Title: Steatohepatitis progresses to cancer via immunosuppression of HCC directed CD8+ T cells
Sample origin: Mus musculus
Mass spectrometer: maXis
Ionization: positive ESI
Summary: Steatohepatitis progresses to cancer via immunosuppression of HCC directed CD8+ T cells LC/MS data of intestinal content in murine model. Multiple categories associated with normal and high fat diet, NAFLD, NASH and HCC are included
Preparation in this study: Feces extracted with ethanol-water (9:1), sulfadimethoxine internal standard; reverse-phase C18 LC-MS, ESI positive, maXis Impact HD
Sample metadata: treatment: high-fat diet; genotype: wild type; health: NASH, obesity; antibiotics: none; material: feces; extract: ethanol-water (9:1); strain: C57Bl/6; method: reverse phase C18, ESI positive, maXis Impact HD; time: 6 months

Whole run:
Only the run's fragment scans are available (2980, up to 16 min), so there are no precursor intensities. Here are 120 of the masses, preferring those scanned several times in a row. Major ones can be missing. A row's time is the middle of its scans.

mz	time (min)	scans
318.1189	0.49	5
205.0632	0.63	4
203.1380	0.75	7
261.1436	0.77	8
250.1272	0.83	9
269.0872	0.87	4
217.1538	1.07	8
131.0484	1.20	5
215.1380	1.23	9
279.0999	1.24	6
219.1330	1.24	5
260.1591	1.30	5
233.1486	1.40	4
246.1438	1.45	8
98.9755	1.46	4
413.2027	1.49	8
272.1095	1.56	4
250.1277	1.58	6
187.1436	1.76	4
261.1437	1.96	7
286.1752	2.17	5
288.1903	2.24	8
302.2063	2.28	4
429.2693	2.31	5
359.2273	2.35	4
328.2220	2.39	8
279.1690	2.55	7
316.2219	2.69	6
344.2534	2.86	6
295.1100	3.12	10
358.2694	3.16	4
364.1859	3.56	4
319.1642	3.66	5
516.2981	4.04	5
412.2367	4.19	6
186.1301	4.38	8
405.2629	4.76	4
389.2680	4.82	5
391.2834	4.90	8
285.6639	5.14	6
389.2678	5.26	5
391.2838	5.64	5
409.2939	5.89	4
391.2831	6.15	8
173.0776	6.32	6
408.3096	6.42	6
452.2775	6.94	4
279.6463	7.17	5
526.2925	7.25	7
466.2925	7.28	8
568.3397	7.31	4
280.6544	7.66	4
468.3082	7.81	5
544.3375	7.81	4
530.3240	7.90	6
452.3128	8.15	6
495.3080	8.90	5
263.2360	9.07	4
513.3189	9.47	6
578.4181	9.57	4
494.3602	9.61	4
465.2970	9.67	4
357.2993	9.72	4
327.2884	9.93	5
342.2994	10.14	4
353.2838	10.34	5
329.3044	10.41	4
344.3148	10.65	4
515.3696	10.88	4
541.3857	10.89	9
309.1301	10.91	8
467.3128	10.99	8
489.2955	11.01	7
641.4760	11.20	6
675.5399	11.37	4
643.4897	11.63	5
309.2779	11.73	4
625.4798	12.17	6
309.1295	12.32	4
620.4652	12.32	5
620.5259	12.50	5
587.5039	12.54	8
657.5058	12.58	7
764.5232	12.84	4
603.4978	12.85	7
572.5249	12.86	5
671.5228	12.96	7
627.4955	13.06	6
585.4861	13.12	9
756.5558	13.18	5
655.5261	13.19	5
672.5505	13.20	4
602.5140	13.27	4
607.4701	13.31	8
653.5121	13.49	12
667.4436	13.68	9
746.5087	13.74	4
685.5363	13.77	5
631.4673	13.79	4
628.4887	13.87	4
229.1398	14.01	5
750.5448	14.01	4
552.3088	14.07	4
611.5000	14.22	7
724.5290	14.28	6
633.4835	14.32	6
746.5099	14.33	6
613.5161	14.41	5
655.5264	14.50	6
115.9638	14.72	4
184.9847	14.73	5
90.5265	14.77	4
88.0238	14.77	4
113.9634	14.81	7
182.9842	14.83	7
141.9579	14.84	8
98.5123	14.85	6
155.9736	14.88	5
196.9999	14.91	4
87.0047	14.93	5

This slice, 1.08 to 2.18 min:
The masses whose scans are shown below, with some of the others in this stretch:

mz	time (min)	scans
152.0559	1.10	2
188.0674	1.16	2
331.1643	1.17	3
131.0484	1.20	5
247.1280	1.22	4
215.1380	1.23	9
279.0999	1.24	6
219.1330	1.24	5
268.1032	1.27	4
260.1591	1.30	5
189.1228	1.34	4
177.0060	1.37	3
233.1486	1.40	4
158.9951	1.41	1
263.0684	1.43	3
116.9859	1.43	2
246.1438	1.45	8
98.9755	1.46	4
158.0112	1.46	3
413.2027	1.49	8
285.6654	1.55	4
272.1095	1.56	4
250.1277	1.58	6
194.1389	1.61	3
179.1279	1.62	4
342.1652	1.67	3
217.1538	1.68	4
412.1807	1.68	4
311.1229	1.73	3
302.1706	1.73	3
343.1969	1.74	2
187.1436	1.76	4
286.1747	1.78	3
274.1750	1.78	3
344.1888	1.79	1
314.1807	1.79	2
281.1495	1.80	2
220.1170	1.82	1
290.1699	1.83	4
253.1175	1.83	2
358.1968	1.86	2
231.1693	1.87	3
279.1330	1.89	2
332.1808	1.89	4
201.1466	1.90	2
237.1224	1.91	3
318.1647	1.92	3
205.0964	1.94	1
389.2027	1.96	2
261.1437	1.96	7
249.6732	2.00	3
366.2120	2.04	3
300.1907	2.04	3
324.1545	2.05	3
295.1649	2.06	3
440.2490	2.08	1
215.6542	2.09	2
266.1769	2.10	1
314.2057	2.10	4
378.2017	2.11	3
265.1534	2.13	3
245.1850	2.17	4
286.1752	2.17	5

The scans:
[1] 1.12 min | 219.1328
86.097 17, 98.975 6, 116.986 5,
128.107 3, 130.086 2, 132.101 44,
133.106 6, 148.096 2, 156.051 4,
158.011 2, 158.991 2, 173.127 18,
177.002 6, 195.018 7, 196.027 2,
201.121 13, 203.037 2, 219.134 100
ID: Likely formula C9H18N2O4 ([M+H]+, ion C9H19N2O4+). Class: Carboxylic acids and derivatives.
Possible structures for C9H18N2O4 [M+H]+ (probability): Serylleucine, CC(C)CC(NC(=O)C(N)CO)C(=O)O 0.33; Ser-Ile, CCC(C)C(NC(=O)C(N)CO)C(=O)O 0.09; none of these 0.58
Assigned peaks: 86.097 = C5H12N+; 128.107 = C7H14NO+ (loss of C2H5NO3); 130.086 = C6H12NO2+ (loss of C3H7NO2); 132.101 = C6H14NO2+ (loss of C3H5NO2); 148.096 = C6H14NO3+ (loss of C3H5NO); 173.127 = C8H17N2O2+ (loss of CH2O2); 201.121 = C9H17N2O3+ (loss of H2O); 219.134 = C9H19N2O4+ precursor

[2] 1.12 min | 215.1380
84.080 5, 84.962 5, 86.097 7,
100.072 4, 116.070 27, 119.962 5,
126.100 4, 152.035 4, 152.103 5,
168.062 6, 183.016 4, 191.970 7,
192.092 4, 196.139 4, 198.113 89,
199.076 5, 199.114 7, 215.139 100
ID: Likely formula C10H18N2O3 ([M+H]+, ion C10H19N2O3+).
Assigned peaks: 84.080 = C5H10N+; 86.097 = C5H12N+; 116.070 = C5H10NO2+ (loss of C5H9NO); 198.113 = C10H16NO3+ (loss of NH3); 215.139 = C10H19N2O3+ precursor

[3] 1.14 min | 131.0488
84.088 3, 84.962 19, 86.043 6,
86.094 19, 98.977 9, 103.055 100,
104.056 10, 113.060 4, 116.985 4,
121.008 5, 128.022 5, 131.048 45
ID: The ion is C9H7O+.
Assigned peaks: 103.055 = C8H7+ (loss of CO); 131.048 = C9H7O+ precursor

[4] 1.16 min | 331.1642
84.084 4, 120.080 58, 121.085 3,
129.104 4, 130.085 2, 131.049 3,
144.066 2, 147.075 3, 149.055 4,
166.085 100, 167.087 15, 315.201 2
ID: The ion is C18H23N2O4+. Class: Carboxylic acids and derivatives.
Assigned peaks: 120.080 = C8H10N+; 149.055 = C4H9N2O4+; 166.085 = C9H12NO2+

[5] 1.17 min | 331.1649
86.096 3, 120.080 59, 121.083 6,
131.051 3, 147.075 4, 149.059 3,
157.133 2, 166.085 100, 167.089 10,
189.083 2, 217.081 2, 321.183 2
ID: The ion is C18H23N2O4+. Class: Carboxylic acids and derivatives.
Assigned peaks: 120.080 = C8H10N+; 147.075 = C5H11N2O3+; 166.085 = C9H12NO2+

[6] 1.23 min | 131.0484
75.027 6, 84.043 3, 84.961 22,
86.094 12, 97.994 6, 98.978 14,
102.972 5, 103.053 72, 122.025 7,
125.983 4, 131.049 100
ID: The ion is C9H7O+.
Assigned peaks: 103.053 = C8H7+ (loss of CO); 131.049 = C9H7O+ precursor

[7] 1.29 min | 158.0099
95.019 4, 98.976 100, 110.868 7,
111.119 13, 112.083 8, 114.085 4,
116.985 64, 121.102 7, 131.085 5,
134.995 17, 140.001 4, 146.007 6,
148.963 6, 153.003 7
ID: Reads as inorganic or metal-containing ion.

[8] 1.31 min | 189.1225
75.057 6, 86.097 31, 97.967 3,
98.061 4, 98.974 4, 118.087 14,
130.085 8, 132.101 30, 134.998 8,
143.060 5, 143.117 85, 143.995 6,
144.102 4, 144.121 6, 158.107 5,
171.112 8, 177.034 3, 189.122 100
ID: Likely formula C8H16N2O3 ([M+H]+, ion C8H17N2O3+). Class: Carboxylic acids and derivatives.
Possible structures for C8H16N2O3 [M+H]+ (probability): Gly-Ile, CCC(C)C(NC(=O)CN)C(=O)O 0.17; none of these 0.83
Assigned peaks: 86.097 = C5H12N+; 98.061 = C5H8NO+ (loss of C3H9NO2); 118.087 = C5H12NO2+ (loss of C3H5NO); 130.085 = C6H12NO2+ (loss of C2H5NO); 132.101 = C6H14NO2+ (loss of C2H3NO); 143.117 = C7H15N2O+ (loss of CH2O2); 144.102 = C7H14NO2+ (loss of CH3NO); 171.112 = C8H15N2O2+ (loss of H2O); 189.122 = C8H17N2O3+ precursor

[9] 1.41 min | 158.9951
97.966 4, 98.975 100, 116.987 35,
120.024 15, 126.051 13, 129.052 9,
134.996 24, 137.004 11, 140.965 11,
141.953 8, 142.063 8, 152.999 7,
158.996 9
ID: Reads as inorganic or metal-containing ion.

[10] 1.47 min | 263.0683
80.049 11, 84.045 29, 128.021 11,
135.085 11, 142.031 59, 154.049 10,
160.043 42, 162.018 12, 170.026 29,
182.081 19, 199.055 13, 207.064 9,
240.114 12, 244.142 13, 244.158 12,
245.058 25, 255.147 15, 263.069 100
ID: Ion formula probably C9H15N2O5S+.
Possible structures for C9H14N2O5S [M+H]+ (probability): Penicilloic acid, CC1(C)SC(C(NC=O)C(=O)O)NC1C(=O)O 0.17; none of these 0.83
Assigned peaks: 80.049 = C5H6N+; 84.045 = C4H6NO+; 135.085 = C6H15OS+; 142.031 = C6H8NOS+; 154.049 = C7H8NO3+; 160.043 = C6H10NO2S+; 170.026 = C7H8NO2S+ (loss of C2H7NO3); 182.081 = C9H12NO3+ (loss of H3NO2S); 245.058 = C9H13N2O4S+ (loss of H2O); 263.069 = C9H15N2O5S+ precursor

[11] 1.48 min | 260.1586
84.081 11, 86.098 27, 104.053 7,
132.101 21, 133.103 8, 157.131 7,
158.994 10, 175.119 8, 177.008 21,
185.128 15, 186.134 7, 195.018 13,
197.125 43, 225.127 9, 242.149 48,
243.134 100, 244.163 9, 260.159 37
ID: Likely formula C11H21N3O4 ([M+H]+, ion C11H22N3O4+). Class: Carboxylic acids and derivatives.
Assigned peaks: 84.081 = C5H10N+; 132.101 = C6H14NO2+; 185.128 = C9H17N2O2+ (loss of C2H5NO2); 242.149 = C11H20N3O3+ (loss of H2O); 243.134 = C11H19N2O4+ (loss of NH3); 260.159 = C11H22N3O4+ precursor

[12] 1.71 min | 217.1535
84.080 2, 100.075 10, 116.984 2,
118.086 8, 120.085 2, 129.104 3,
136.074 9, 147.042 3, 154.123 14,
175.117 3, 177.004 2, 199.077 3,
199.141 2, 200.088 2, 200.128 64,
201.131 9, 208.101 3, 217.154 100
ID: Likely formula C10H20N2O3 ([M+H]+, ion C10H21N2O3+). Class: Carboxylic acids and derivatives.
Possible structures for C10H20N2O3 [M+H]+ (probability): 2-(5-aminopentanoylamino)-3-methylbutanoic acid, CC(C)C(NC(=O)CCCCN)C(=O)O 0.34; none of these 0.66
Assigned peaks: 100.075 = C5H10NO+; 118.086 = C5H12NO2+ (loss of C5H9NO); 136.074 = C8H10NO+; 154.123 = C9H16NO+ (loss of CH5NO2); 200.128 = C10H18NO3+ (loss of NH3); 217.154 = C10H21N2O3+ precursor

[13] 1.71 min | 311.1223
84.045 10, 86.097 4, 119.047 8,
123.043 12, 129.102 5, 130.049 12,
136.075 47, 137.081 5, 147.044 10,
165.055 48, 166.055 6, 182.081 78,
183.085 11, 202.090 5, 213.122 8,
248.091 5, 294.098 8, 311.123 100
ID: Level 3: C14H18N2O6 | [M+H]+ | Glutamyltyrosine or isomer | NC(CCC(O)=NC(Cc1ccc(O)cc1)C(=O)O)C(=O)O. Compound class: Carboxylic acids and derivatives.
Assigned peaks: 84.045 = C4H6NO+; 123.043 = C7H7O2+; 130.049 = C5H8NO3+; 136.075 = C8H10NO+; 147.044 = C9H7O2+; 165.055 = C9H9O3+; 182.081 = C9H12NO3+; 248.091 = C13H14NO4+ (loss of CH5NO2); 294.098 = C14H16NO6+ (loss of NH3); 311.123 = C14H19N2O6+ precursor

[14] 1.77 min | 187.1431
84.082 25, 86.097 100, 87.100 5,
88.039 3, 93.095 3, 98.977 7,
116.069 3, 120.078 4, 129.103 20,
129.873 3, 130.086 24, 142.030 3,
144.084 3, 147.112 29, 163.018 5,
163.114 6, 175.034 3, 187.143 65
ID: The ion is C9H19N2O2+.
Assigned peaks: 84.082 = C5H10N+; 86.097 = C5H12N+; 129.103 = C6H13N2O+ (loss of C3H6O); 130.086 = C6H12NO2+ (loss of C3H7N); 147.112 = C6H15N2O2+ (loss of C3H4); 187.143 = C9H19N2O2+ precursor

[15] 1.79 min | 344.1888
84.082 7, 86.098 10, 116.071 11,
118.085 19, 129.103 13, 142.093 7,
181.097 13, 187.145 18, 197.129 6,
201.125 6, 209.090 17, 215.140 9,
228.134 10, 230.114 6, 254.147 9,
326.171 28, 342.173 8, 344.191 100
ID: Fragments with one fitting formula: 129.103 C6H13N2O+, 118.085 C5H12NO2+, 116.071 C5H10NO2+. No formula scored well. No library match.

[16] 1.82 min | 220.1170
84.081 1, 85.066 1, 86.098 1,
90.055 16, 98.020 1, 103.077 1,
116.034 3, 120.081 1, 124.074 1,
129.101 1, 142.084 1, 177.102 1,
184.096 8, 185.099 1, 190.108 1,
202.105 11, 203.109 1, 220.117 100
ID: C9H17NO5, seen as [M+H]+. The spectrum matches pantothenic acid, CC(C)(CO)C(O)C(=O)NCCC(=O)O (MSI level 2). Compound class: Organic oxygen compounds > Organooxygen compounds.
Assigned peaks: 85.066 = C5H9O+; 90.055 = C3H8NO2+; 116.034 = C4H6NO3+; 124.074 = C7H10NO+; 184.096 = C9H14NO3+ (loss of 2 H2O); 202.105 = C9H16NO4+ (loss of H2O); 220.117 = C9H18NO5+ precursor

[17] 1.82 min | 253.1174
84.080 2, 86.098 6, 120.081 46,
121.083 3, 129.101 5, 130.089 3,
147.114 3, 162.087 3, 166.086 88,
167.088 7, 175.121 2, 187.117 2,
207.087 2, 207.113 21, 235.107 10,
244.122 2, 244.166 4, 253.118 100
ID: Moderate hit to Ser-phe, NC(CO)C(=O)NC(Cc1ccccc1)C(=O)O; C12H16N2O4 as [M+H]+. The formula is firmer than the structure. Class: Carboxylic acids and derivatives.
Assigned peaks: 84.080 = C5H10N+; 120.081 = C8H10N+; 129.101 = C6H13N2O+; 166.086 = C9H12NO2+ (loss of C3H5NO2); 207.113 = C11H15N2O2+ (loss of CH2O2); 235.107 = C12H15N2O3+ (loss of H2O); 253.118 = C12H17N2O4+ precursor

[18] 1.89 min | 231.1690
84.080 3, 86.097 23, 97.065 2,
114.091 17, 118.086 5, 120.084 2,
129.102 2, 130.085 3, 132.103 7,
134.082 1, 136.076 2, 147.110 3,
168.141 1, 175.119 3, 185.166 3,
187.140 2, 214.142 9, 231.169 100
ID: Likely formula C11H22N2O3 ([M+H]+, ion C11H23N2O3+). Class: Carboxylic acids and derivatives.
Possible structures for C11H22N2O3 [M+H]+ (probability): 2-(6-aminohexanoylamino)-3-methylbutanoic acid, CC(C)C(NC(=O)CCCCCN)C(=O)O 0.33; 2-[(5-amino-2-methylpentanoyl)amino]-3-methylbutanoic acid, CC(CCCN)C(=O)NC(C(=O)O)C(C)C 0.04; 2-(6-aminohexanoylamino)pentanoic acid, CCCC(NC(=O)CCCCCN)C(=O)O 0.03; none of these 0.60
Assigned peaks: 84.080 = C5H10N+; 86.097 = C5H12N+; 97.065 = C6H9O+; 114.091 = C6H12NO+; 118.086 = C5H12NO2+; 129.102 = C6H13N2O+; 130.085 = C6H12NO2+; 132.103 = C6H14NO2+ (loss of C5H9NO); 134.082 = C5H12NO3+ (loss of C6H11N); 136.076 = C8H10NO+; 185.166 = C10H21N2O+ (loss of CH2O2); 214.142 = C11H20NO3+ (loss of NH3); 231.169 = C11H23N2O3+ precursor

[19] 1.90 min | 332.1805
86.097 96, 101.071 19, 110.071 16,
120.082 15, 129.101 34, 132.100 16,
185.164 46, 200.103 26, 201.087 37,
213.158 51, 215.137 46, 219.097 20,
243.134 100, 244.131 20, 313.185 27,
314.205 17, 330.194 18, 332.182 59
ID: Likely formula C14H25N3O6 ([M+H]+, ion C14H26N3O6+).
Assigned peaks: 86.097 = C5H12N+; 101.071 = C4H9N2O+; 110.071 = C5H8N3+; 120.082 = C8H10N+; 129.101 = C6H13N2O+; 132.100 = C6H14NO2+; 185.164 = C10H21N2O+; 200.103 = C8H14N3O3+; 201.087 = C8H13N2O4+; 213.158 = C11H21N2O2+; 215.137 = C10H19N2O3+; 219.097 = C8H15N2O5+; 243.134 = C11H19N2O4+ (loss of C3H7NO2); 332.182 = C14H26N3O6+ precursor

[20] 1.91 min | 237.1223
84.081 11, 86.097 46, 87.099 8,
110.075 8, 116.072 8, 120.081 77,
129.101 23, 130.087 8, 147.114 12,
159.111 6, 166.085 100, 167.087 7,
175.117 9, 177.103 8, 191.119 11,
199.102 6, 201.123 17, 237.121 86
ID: Likely formula C12H16N2O3 ([M+H]+, ion C12H17N2O3+). Class: Carboxylic acids and derivatives.
Possible structures for C12H16N2O3 [M+H]+ (probability): Ala-phe, CC(N)C(=O)NC(Cc1ccccc1)C(=O)O 0.26; beta-Ala-Phe, NCCC(=O)NC(Cc1ccccc1)C(=O)O 0.05; 2-[[2-(methylamino)acetyl]amino]-3-phenylpropanoic acid, CNCC(=O)NC(Cc1ccccc1)C(=O)O (in silico) 0.03; none of these 0.66
Assigned peaks: 84.081 = C5H10N+; 86.097 = C5H12N+; 120.081 = C8H10N+; 129.101 = C6H13N2O+; 130.087 = C6H12NO2+; 166.085 = C9H12NO2+ (loss of C3H5NO); 177.103 = C10H13N2O+ (loss of C2H4O2); 191.119 = C11H15N2O+ (loss of CH2O2); 237.121 = C12H17N2O3+ precursor

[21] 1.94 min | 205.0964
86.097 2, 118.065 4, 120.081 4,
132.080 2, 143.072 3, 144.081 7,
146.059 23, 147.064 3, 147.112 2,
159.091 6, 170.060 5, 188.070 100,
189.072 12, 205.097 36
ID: Tryptophan, C11H12N2O2, [M+H]+, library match (level 2). SMILES NC(Cc1c[nH]c2ccccc12)C(=O)O Could also be O=C(O)CNCc1c[nH]c2ccccc12. Class: Indoles and derivatives.
Assigned peaks: 118.065 = C8H8N+ (loss of C3H5NO2); 132.080 = C9H10N+ (loss of C2H3NO2); 144.081 = C10H10N+ (loss of CH3NO2); 146.059 = C9H8NO+ (loss of C2H5NO); 159.091 = C10H11N2+ (loss of CH2O2); 170.060 = C11H8NO+ (loss of H2O + NH3); 188.070 = C11H10NO2+ (loss of NH3); 205.097 = C11H13N2O2+ precursor

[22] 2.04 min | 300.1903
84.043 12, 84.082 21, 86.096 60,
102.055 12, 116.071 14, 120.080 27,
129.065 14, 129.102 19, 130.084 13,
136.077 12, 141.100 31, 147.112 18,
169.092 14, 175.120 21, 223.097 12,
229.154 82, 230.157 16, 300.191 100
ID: Likely formula C14H25N3O4 ([M+H]+, ion C14H26N3O4+).
Possible structures for C14H25N3O4 [M+H]+ (probability): Ala-Pro-Ile, CCC(C)C(NC(=O)C1CCCN1C(=O)C(C)N)C(=O)O 0.14; Ala-Pro-Leu, CC(C)CC(NC(=O)C1CCCN1C(=O)C(C)N)C(=O)O 0.07; none of these 0.79
Assigned peaks: 84.043 = C4H6NO+; 86.096 = C5H12N+; 102.055 = C4H8NO2+; 116.071 = C5H10NO2+; 120.080 = C8H10N+; 129.065 = C5H9N2O2+; 129.102 = C6H13N2O+; 147.112 = C6H15N2O2+; 229.154 = C11H21N2O3+ (loss of C3H5NO); 300.191 = C14H26N3O4+ precursor

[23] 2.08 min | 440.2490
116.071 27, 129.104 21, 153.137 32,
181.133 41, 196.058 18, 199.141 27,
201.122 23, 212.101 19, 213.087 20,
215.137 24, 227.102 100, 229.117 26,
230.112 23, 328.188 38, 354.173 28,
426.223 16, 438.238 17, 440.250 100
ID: Likely formula C20H33N5O6 ([M+H]+, ion C20H34N5O6+).
Assigned peaks: 116.071 = C5H10NO2+; 153.137 = C9H17N2+; 181.133 = C10H17N2O+; 212.101 = C9H14N3O3+; 213.087 = C9H13N2O4+; 227.102 = C10H15N2O4+; 229.117 = C10H17N2O4+; 230.112 = C9H16N3O4+; 354.173 = C15H24N5O5+ (loss of C5H10O); 440.250 = C20H34N5O6+ precursor

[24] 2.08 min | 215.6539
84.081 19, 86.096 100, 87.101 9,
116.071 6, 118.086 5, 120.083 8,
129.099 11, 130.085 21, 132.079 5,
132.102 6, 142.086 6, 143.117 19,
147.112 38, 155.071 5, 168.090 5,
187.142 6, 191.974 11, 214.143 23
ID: No formula scored well. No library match.

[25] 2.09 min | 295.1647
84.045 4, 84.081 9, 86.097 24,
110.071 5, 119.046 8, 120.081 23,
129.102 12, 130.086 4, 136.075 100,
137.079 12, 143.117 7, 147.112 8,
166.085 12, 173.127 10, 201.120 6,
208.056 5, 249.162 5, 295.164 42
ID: [M+H]+ of C15H22N2O4; a weak lead is H-Tyr-Ile-OH, CCC(C)C(NC(=O)C(N)Cc1ccc(O)cc1)C(=O)O or something close to it. Class: Carboxylic acids and derivatives.
Possible structures for C15H22N2O4 [M+H]+ (probability): H-Tyr-Ile-OH, CCC(C)C(NC(=O)C(N)Cc1ccc(O)cc1)C(=O)O 0.20; H-Tyr-Leu-OH, CC(C)CC(NC(=O)C(N)Cc1ccc(O)cc1)C(=O)O 0.09; none of these 0.71
Assigned peaks: 84.045 = C4H6NO+; 84.081 = C5H10N+; 86.097 = C5H12N+; 120.081 = C8H10N+; 129.102 = C6H13N2O+; 130.086 = C6H12NO2+; 136.075 = C8H10NO+; 143.117 = C7H15N2O+; 147.112 = C6H15N2O2+; 166.085 = C9H12NO2+; 173.127 = C8H17N2O2+; 295.164 = C15H23N2O4+ precursor

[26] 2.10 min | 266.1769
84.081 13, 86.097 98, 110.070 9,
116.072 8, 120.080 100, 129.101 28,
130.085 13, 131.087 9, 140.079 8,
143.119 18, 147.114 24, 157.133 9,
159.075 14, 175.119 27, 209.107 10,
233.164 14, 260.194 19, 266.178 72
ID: Fragments with one fitting formula: 143.119 C7H15N2O+, 120.080 C8H10N+, 86.097 C5H12N+, 84.081 C5H10N+. Possible markers: 120.080 (phenylalanine immonium), 86.097 (leucine or isoleucine immonium). No formula scored well. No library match.

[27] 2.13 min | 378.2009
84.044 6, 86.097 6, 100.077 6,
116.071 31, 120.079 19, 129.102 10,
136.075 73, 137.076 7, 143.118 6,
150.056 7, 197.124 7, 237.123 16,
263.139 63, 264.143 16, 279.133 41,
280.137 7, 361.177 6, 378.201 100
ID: [M+H]+ of C19H27N3O5; a weak lead is Tyr-Val-Pro, CC(C)C(NC(=O)C(N)Cc1ccc(O)cc1)C(=O)N1CCCC1C(=O)O or something close to it. Class: Carboxylic acids and derivatives.
Possible structures for C19H27N3O5 [M+H]+ (probability): Tyr-Val-Pro, CC(C)C(NC(=O)C(N)Cc1ccc(O)cc1)C(=O)N1CCCC1C(=O)O 0.11; Val-Tyr-Pro, CC(C)C(N)C(=O)NC(Cc1ccc(O)cc1)C(=O)N1CCCC1C(=O)O 0.08; none of these 0.81
Assigned peaks: 84.044 = C4H6NO+; 86.097 = C5H12N+; 116.071 = C5H10NO2+; 120.079 = C8H10N+; 129.102 = C6H13N2O+; 136.075 = C8H10NO+; 143.118 = C7H15N2O+; 237.123 = C12H17N2O3+; 263.139 = C14H19N2O3+; 279.133 = C14H19N2O4+ (loss of C5H9NO); 361.177 = C19H25N2O5+ (loss of NH3); 378.201 = C19H28N3O5+ precursor

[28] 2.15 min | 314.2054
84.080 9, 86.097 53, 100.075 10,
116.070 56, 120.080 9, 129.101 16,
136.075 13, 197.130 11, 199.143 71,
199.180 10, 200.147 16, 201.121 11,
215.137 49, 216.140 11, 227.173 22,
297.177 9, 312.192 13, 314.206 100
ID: Likely formula C15H27N3O4 ([M+H]+, ion C15H28N3O4+).
Assigned peaks: 84.080 = C5H10N+; 86.097 = C5H12N+; 100.075 = C5H10NO+; 116.070 = C5H10NO2+; 120.080 = C8H10N+; 129.101 = C6H13N2O+; 136.075 = C8H10NO+; 199.143 = C10H19N2O2+; 199.180 = C11H23N2O+; 215.137 = C10H19N2O3+ (loss of C5H9NO); 227.173 = C12H23N2O2+ (loss of C3H5NO2); 314.206 = C15H28N3O4+ precursor

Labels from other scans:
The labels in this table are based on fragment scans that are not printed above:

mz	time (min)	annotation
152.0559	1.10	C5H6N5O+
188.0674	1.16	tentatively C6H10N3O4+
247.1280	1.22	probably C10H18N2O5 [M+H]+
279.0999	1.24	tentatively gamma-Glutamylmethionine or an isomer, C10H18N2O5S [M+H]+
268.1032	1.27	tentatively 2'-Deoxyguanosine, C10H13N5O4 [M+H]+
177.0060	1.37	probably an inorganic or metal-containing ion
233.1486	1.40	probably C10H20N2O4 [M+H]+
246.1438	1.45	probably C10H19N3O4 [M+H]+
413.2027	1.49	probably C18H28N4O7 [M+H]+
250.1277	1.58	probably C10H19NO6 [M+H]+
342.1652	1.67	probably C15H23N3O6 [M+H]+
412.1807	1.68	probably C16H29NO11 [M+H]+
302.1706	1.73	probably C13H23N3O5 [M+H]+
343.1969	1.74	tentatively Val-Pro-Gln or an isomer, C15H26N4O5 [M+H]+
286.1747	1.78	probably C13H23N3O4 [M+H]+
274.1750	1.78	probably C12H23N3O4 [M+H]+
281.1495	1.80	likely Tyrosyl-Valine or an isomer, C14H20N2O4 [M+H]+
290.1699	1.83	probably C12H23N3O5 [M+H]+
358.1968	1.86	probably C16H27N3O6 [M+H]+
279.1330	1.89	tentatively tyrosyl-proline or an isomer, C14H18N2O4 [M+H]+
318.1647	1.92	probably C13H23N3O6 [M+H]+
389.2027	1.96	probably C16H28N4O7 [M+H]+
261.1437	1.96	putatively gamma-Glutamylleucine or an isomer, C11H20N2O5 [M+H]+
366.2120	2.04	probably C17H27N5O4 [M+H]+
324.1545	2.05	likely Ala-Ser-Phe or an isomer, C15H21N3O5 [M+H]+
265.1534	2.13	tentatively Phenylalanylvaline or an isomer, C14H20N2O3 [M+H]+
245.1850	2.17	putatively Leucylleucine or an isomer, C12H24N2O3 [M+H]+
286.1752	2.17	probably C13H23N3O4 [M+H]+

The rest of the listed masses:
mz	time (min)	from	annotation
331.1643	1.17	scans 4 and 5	C18H23N2O4+
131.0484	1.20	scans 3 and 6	C9H7O+
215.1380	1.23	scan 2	probably C10H18N2O3 [M+H]+
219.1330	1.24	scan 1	probably C9H18N2O4 [M+H]+
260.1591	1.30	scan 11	probably C11H21N3O4 [M+H]+
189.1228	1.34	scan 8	probably C8H16N2O3 [M+H]+
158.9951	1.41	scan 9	probably an inorganic or metal-containing ion
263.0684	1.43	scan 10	tentatively C9H15N2O5S+
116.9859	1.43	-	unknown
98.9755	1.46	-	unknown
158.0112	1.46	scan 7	probably an inorganic or metal-containing ion
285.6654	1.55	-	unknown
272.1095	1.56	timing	probably [M+Na]+ of the molecule that gives 250.1277 (C10H19NO6)
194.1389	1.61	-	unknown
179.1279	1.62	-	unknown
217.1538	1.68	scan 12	probably C10H20N2O3 [M+H]+
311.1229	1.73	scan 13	tentatively Glutamyltyrosine or an isomer, C14H18N2O6 [M+H]+
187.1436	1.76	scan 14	C9H19N2O2+
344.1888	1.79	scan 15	unknown
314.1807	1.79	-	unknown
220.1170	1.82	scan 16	putatively pantothenic acid, C9H17NO5 [M+H]+
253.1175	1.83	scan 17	tentatively Ser-phe or an isomer, C12H16N2O4 [M+H]+
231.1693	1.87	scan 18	probably C11H22N2O3 [M+H]+
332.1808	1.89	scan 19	probably C14H25N3O6 [M+H]+
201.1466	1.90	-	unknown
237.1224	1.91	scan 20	probably C12H16N2O3 [M+H]+
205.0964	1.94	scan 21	putatively Tryptophan or an isomer, C11H12N2O2 [M+H]+
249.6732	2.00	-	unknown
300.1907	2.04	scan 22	probably C14H25N3O4 [M+H]+
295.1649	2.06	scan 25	tentatively H-Tyr-Ile-OH or an isomer, C15H22N2O4 [M+H]+
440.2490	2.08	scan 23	probably C20H33N5O6 [M+H]+
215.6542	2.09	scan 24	unknown
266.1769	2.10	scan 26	unknown
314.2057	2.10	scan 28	probably C15H27N3O4 [M+H]+
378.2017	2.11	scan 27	tentatively Tyr-Val-Pro or an isomer, C19H27N3O5 [M+H]+

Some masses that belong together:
- At 1.58 min, 2 masses probably come from one molecule, C10H19NO6: 250.1277 [M+H]+ and 272.1095 [M+Na]+.